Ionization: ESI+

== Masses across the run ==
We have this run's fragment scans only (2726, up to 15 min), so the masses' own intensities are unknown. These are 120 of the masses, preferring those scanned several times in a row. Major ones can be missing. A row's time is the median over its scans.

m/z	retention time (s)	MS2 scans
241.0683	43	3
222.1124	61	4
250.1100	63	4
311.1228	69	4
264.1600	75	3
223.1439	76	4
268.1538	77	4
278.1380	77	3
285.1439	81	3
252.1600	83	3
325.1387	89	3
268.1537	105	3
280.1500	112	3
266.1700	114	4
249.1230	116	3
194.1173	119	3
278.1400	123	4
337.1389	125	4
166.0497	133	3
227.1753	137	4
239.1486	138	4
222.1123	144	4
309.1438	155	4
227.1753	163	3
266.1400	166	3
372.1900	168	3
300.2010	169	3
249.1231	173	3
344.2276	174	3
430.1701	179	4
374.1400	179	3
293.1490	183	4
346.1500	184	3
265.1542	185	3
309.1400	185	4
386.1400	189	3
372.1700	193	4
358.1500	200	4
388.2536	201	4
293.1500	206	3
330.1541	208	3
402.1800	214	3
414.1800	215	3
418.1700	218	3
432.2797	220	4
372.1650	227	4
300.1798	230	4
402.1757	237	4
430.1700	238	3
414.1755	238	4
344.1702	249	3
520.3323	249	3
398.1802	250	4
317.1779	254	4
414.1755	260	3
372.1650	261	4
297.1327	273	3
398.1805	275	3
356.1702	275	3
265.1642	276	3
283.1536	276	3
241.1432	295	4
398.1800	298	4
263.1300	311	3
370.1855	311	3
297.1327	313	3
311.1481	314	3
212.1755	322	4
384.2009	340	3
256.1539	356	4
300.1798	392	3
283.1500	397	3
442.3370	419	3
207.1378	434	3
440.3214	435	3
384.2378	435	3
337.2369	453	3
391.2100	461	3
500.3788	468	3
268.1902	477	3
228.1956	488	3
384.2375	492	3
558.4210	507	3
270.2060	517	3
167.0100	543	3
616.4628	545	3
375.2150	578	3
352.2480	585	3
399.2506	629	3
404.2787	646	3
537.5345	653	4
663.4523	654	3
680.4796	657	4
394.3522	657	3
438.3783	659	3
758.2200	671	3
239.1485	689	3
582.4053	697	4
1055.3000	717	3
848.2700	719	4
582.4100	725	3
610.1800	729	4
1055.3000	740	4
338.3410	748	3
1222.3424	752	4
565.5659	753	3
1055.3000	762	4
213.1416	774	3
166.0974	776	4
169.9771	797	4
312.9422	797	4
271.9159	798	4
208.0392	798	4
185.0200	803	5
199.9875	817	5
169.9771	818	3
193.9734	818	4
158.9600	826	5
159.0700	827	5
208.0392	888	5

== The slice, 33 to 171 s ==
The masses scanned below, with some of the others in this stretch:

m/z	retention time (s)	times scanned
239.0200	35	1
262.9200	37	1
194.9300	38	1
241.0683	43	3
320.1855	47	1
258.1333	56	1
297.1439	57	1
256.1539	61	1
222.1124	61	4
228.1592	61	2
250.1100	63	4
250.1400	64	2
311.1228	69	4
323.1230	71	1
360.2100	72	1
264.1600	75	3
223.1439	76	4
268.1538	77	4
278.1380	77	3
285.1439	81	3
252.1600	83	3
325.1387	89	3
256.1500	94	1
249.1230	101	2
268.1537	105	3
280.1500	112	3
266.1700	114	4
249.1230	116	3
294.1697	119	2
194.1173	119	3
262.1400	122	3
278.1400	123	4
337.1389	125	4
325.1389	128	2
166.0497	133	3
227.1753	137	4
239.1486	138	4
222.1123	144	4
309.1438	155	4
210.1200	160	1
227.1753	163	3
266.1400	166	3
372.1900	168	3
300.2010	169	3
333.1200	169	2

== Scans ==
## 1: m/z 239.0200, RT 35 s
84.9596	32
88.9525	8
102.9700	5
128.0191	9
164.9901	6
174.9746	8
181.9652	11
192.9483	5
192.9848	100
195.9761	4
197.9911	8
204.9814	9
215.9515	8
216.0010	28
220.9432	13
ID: Likely inorganic or metal-containing ion. (p = 0.80)

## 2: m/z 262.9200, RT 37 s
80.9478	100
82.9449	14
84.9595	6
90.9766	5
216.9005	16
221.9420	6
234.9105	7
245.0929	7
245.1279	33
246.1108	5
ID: Likely inorganic or metal-containing ion. A better scan would help confirm this. (p = 0.78)

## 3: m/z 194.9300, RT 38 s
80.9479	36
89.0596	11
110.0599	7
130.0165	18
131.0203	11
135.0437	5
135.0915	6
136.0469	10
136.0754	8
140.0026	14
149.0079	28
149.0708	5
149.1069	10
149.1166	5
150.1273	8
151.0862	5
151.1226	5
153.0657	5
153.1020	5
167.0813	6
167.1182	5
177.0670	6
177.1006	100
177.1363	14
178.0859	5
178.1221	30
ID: Unknown.

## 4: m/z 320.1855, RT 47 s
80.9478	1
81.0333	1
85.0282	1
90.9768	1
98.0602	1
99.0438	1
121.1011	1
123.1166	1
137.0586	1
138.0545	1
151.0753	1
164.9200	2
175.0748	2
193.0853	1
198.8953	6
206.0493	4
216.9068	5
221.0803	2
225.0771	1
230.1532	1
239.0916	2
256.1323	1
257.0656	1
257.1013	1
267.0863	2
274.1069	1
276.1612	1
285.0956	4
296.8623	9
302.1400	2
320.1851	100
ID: Best ion formula, uncertain: C18H26NO4+. A better scan would help confirm this.

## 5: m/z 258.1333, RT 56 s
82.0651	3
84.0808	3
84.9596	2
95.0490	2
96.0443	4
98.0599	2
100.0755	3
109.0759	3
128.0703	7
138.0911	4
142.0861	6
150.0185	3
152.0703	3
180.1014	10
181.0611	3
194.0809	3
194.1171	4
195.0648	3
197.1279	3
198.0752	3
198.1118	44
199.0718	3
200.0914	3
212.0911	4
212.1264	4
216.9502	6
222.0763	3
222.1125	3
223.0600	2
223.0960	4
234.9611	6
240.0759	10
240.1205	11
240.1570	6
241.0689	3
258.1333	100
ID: Ion formula C12H20NO5+; adduct and structure open. (p = 0.92).
Structure candidates for C12H19NO5 [M+H]+, most likely first:
CC(=O)OCC1C(OC(C)=O)CN2CCC(O)C12 14%
CC(=O)OC1CN2CCCC2C(OC(C)=O)C1O 5%
not listed 81%
Assigned peaks:
82.0651 = C5H8N+
84.0808 = C5H10N+
95.0490 = C6H7O+
96.0443 = C5H6NO+
98.0599 = C5H8NO+
100.0755 = C5H10NO+
128.0703 = C6H10NO2+
138.0911 = C8H12NO+
142.0861 = C7H12NO2+
152.0703 = C8H10NO2+
180.1014 = C10H14NO2+ (loss of C2H6O3)
194.0809 = C10H12NO3+
194.1171 = C11H16NO2+ (loss of CH2O2 + H2O)
195.0648 = C10H11O4+
198.0752 = C9H12NO4+ (loss of C3H8O)
198.1118 = C10H16NO3+ (loss of C2H4O2)
200.0914 = C9H14NO4+ (loss of C3H6O)
212.0911 = C10H14NO4+ (loss of C2H6O)
222.1125 = C12H16NO3+ (loss of 2 H2O)
223.0960 = C12H15O4+ (loss of H2O + NH3)
258.1333 = C12H20NO5+ (precursor)

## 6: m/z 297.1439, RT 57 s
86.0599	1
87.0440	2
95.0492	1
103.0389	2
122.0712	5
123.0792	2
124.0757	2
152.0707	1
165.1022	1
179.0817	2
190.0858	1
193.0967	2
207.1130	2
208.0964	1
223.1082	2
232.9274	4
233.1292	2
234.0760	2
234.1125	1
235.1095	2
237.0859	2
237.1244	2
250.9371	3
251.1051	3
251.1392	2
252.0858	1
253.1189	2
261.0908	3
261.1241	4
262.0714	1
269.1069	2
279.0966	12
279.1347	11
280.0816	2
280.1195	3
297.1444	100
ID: Best ion formula, uncertain: C14H21N2O5+. Another ion of the same compound would help confirm this.

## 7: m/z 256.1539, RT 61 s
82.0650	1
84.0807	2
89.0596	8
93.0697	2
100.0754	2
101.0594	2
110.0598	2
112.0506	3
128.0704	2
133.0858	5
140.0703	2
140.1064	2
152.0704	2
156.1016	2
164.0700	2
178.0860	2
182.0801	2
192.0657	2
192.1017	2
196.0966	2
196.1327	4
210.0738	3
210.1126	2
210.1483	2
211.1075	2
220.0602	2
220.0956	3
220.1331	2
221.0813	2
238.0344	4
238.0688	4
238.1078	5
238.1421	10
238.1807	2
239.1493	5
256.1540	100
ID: Best ion formula, uncertain: C13H22NO4+. (p = 0.72).
Assigned peaks:
82.0650 = C5H8N+
84.0807 = C5H10N+
89.0596 = C4H9O2+
93.0697 = C7H9+
100.0754 = C5H10NO+
101.0594 = C5H9O2+
110.0598 = C6H8NO+
128.0704 = C6H10NO2+
140.0703 = C7H10NO2+
140.1064 = C8H14NO+
152.0704 = C8H10NO2+
156.1016 = C8H14NO2+
178.0860 = C10H12NO2+
182.0801 = C9H12NO3+ (loss of C4H10O)
192.1017 = C11H14NO2+
196.0966 = C10H14NO3+ (loss of C3H8O)
196.1327 = C11H18NO2+ (loss of C2H4O2)
210.1126 = C11H16NO3+ (loss of C2H6O)
210.1483 = C12H20NO2+ (loss of CH2O2)
220.1331 = C13H18NO2+ (loss of 2 H2O)
256.1540 = C13H22NO4+ (precursor)

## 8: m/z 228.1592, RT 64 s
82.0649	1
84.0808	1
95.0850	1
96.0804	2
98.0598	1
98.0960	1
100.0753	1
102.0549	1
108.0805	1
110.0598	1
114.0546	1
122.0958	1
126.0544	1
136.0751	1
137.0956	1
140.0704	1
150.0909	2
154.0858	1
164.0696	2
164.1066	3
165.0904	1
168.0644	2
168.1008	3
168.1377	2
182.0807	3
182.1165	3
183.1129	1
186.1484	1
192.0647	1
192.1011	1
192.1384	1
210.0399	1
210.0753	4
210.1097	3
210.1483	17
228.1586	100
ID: Ion formula C12H22NO3+; adduct and structure open. (p = 0.98).
Assigned peaks:
82.0649 = C5H8N+
84.0808 = C5H10N+
95.0850 = C7H11+
96.0804 = C6H10N+
98.0598 = C5H8NO+
98.0960 = C6H12N+
100.0753 = C5H10NO+
102.0549 = C4H8NO2+
108.0805 = C7H10N+
110.0598 = C6H8NO+
114.0546 = C5H8NO2+
122.0958 = C8H12N+
126.0544 = C6H8NO2+
137.0956 = C9H13O+ (loss of C3H9NO2)
140.0704 = C7H10NO2+ (loss of C5H12O)
150.0909 = C9H12NO+
154.0858 = C8H12NO2+ (loss of C4H10O)
164.1066 = C10H14NO+
165.0904 = C10H13O2+
168.1008 = C9H14NO2+ (loss of C3H8O)
168.1377 = C10H18NO+ (loss of C2H4O2)
182.1165 = C10H16NO2+ (loss of C2H6O)
186.1484 = C10H20NO2+ (loss of C2H2O)
192.1384 = C12H18NO+ (loss of 2 H2O)
210.1483 = C12H20NO2+ (loss of H2O)
228.1586 = C12H22NO3+ (precursor)

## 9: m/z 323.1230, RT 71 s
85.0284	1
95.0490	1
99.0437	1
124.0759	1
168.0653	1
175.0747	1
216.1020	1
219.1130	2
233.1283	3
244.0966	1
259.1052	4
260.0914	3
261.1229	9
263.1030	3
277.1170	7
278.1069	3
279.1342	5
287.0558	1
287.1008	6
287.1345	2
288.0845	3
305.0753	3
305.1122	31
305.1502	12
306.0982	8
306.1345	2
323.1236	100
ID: Ion formula C15H19N2O6+; adduct and structure open. (p = 0.99).
Assigned peaks:
85.0284 = C4H5O2+
95.0490 = C6H7O+
99.0437 = C5H7O2+
124.0759 = C7H10NO+
168.0653 = C8H10NO3+
175.0747 = C11H11O2+
216.1020 = C13H14NO2+
219.1130 = C12H15N2O2+
233.1283 = C13H17N2O2+ (loss of C2H2O4)
244.0966 = C14H14NO3+ (loss of CH5NO3)
259.1052 = C11H17NO6+•
260.0914 = C14H14NO4+ (loss of CH5NO2)
261.1229 = C14H17N2O3+ (loss of CH2O3)
263.1030 = C13H15N2O4+ (loss of C2H4O2)
277.1170 = C14H17N2O4+ (loss of CH2O2)
279.1342 = C14H19N2O4+ (loss of CO2)
305.1122 = C15H17N2O5+ (loss of H2O)
323.1236 = C15H19N2O6+ (precursor)

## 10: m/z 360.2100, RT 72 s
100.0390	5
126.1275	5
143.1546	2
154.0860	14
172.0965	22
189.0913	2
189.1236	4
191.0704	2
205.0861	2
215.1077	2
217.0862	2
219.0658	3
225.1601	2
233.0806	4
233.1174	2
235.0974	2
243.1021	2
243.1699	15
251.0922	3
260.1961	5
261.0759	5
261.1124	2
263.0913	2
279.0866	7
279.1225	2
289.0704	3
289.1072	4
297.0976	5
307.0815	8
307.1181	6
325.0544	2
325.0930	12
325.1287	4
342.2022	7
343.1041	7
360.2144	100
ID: Fragments with one fitting formula: 154.0860 C8H12NO2+, 126.1275 C8H16N+, 100.0390 C4H6NO2+.

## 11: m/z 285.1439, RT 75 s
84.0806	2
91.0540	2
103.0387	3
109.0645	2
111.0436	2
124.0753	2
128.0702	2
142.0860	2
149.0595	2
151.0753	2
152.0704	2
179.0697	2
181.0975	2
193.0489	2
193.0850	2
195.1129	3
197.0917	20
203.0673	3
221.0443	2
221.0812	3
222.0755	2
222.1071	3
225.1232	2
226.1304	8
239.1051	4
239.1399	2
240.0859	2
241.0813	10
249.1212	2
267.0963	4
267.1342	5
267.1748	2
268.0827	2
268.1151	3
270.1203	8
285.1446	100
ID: Likely formula C13H20N2O5 ([M+H]+, ion C13H21N2O5+). (p = 0.95). Likely class: Carboxylic acids and derivatives.
Structure candidates for C13H20N2O5 [M+H]+, most likely first:
Palythene, CC=CNC1=C(OC)C(=NCC(=O)O)CC(O)(CO)C1 31%
not listed 69%
Assigned peaks:
84.0806 = C5H10N+
91.0540 = C7H7+
103.0387 = C4H7O3+
109.0645 = C7H9O+
111.0436 = C6H7O2+
124.0753 = C7H10NO+
128.0702 = C6H10NO2+
142.0860 = C7H12NO2+
149.0595 = C9H9O2+
151.0753 = C9H11O2+
152.0704 = C8H10NO2+
179.0697 = C10H11O3+
181.0975 = C9H13N2O2+
193.0489 = C10H9O4+
193.0850 = C11H13O3+ (loss of C2H8N2O2)
195.1129 = C10H15N2O2+ (loss of C3H6O3)
197.0917 = C9H13N2O3+ (loss of C4H8O2)
221.0812 = C12H13O4+
222.0755 = C11H12NO4+
225.1232 = C11H17N2O3+ (loss of C2H4O2)
226.1304 = C11H18N2O3+•
240.0859 = C11H14NO5+ (loss of C2H7N)
241.0813 = C10H13N2O5+ (loss of C3H8)
267.1342 = C13H19N2O4+ (loss of H2O)
270.1203 = C12H18N2O5+•
285.1446 = C13H21N2O5+ (precursor)

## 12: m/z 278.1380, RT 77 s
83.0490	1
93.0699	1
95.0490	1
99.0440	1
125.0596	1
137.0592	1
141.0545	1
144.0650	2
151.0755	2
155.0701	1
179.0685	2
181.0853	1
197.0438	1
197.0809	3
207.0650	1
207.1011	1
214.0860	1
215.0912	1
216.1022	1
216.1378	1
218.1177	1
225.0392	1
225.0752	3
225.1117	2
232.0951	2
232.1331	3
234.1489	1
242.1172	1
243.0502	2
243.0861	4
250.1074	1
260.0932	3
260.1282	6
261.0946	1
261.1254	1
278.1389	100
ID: Ion formula C15H20NO4+; adduct and structure open. (p = 1.00).
Assigned peaks:
83.0490 = C5H7O+
93.0699 = C7H9+
95.0490 = C6H7O+
99.0440 = C5H7O2+
125.0596 = C7H9O2+
137.0592 = C8H9O2+
141.0545 = C7H9O3+
144.0650 = C6H10NO3+
151.0755 = C9H11O2+
155.0701 = C8H11O3+
181.0853 = C10H13O3+ (loss of C5H7NO)
197.0809 = C10H13O4+ (loss of C5H7N)
207.0650 = C11H11O4+ (loss of C4H9N)
207.1011 = C12H15O3+ (loss of C3H5NO)
214.0860 = C13H12NO2+
216.1022 = C13H14NO2+ (loss of C2H6O2)
216.1378 = C14H18NO+ (loss of CH2O3)
218.1177 = C13H16NO2+ (loss of C2H4O2)
225.1117 = C12H17O4+ (loss of C3H3N)
232.1331 = C14H18NO2+ (loss of CH2O2)
234.1489 = C14H20NO2+ (loss of CO2)
242.1172 = C15H16NO2+ (loss of 2 H2O)
250.1074 = C13H16NO4+ (loss of C2H4)
260.1282 = C15H18NO3+ (loss of H2O)
278.1389 = C15H20NO4+ (precursor)

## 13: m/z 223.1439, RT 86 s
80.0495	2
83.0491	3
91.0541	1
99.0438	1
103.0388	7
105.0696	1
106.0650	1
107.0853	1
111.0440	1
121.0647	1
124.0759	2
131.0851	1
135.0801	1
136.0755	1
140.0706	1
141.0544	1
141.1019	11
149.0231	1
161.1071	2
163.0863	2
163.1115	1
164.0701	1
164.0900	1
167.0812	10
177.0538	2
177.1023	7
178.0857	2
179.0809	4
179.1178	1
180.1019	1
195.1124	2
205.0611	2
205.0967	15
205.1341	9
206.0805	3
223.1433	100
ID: Ion formula C12H19N2O2+; adduct and structure open. (p = 0.98).
Assigned peaks:
80.0495 = C5H6N+
83.0491 = C5H7O+
91.0541 = C7H7+
99.0438 = C5H7O2+
105.0696 = C8H9+
106.0650 = C7H8N+
107.0853 = C8H11+
111.0440 = C6H7O2+
121.0647 = C8H9O+
124.0759 = C7H10NO+ (loss of C5H9NO)
131.0851 = C10H11+ (loss of C2H8N2O2)
136.0755 = C8H10NO+ (loss of C4H9NO)
140.0706 = C7H10NO2+ (loss of C5H9N)
141.1019 = C7H13N2O+ (loss of C5H6O)
161.1071 = C10H13N2+ (loss of C2H6O2)
163.0863 = C9H11N2O+ (loss of C3H8O)
163.1115 = C11H15O+ (loss of CH4N2O)
164.0701 = C9H10NO2+ (loss of C3H9N)
167.0812 = C8H11N2O2+ (loss of C4H8)
177.1023 = C10H13N2O+ (loss of C2H6O)
178.0857 = C10H12NO2+ (loss of C2H7N)
179.0809 = C9H11N2O2+ (loss of C3H8)
179.1178 = C10H15N2O+ (loss of C2H4O)
180.1019 = C10H14NO2+ (loss of C2H5N)
195.1124 = C10H15N2O2+ (loss of C2H4)
205.1341 = C12H17N2O+ (loss of H2O)
223.1433 = C12H19N2O2+ (precursor)

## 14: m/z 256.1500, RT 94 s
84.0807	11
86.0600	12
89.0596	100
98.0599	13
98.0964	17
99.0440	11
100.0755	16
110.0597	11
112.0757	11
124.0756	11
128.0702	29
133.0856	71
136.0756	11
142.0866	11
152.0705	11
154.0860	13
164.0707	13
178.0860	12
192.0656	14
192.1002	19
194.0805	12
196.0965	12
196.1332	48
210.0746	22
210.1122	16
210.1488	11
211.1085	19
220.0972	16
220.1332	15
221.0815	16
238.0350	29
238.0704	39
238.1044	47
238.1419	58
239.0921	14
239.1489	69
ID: Fragments with one fitting formula: 100.0755 C5H10NO+, 98.0964 C6H12N+, 89.0596 C4H9O2+, 86.0600 C4H8NO+, 84.0807 C5H10N+.

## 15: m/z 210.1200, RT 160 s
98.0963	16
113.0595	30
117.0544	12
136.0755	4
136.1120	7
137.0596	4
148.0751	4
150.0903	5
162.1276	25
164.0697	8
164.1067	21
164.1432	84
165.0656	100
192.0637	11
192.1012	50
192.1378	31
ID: Fragments with one fitting formula: 164.1432 C11H18N+, 162.1276 C11H16N+, 136.1120 C9H14N+, 113.0595 C6H9O2+, 98.0963 C6H12N+.

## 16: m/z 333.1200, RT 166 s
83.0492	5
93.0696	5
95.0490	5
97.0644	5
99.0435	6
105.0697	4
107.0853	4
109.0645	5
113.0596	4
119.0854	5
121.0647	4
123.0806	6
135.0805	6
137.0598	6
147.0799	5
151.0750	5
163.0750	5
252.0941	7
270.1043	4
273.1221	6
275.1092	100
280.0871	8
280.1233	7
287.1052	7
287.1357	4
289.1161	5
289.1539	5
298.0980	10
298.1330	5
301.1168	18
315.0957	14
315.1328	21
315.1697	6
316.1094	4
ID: Fragments with one fitting formula: 137.0598 C8H9O2+, 119.0854 C9H11+, 99.0435 C5H7O2+, 97.0644 C6H9O+, 95.0490 C6H7O+.

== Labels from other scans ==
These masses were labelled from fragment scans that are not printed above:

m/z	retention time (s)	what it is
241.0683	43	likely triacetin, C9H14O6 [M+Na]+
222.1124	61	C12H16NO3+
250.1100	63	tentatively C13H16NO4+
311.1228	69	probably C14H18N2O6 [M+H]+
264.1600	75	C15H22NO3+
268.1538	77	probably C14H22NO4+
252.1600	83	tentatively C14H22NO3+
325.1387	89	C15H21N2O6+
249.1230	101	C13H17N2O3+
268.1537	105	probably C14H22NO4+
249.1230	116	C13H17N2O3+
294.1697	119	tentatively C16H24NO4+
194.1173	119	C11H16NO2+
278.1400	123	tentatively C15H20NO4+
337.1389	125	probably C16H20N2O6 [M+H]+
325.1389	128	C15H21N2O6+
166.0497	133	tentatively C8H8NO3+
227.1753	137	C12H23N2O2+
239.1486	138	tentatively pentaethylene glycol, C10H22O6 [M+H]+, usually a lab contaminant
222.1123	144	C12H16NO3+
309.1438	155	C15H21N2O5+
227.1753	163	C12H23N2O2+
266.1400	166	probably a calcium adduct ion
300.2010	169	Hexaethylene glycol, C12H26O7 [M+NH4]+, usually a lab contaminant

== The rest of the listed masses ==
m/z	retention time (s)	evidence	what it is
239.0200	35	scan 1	probably an inorganic or metal-containing ion
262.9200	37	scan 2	probably an inorganic or metal-containing ion
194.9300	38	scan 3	unknown
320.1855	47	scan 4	tentatively C18H26NO4+
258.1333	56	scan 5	C12H20NO5+
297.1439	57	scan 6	tentatively C14H21N2O5+
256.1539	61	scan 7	tentatively C13H22NO4+
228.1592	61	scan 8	C12H22NO3+
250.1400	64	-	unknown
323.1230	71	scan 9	C15H19N2O6+
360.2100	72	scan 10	unknown
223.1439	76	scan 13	C12H19N2O2+
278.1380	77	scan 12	C15H20NO4+
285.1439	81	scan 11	probably C13H20N2O5 [M+H]+
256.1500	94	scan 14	unknown
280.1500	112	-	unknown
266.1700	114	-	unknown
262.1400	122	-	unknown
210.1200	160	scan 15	unknown
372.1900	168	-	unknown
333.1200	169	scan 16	unknown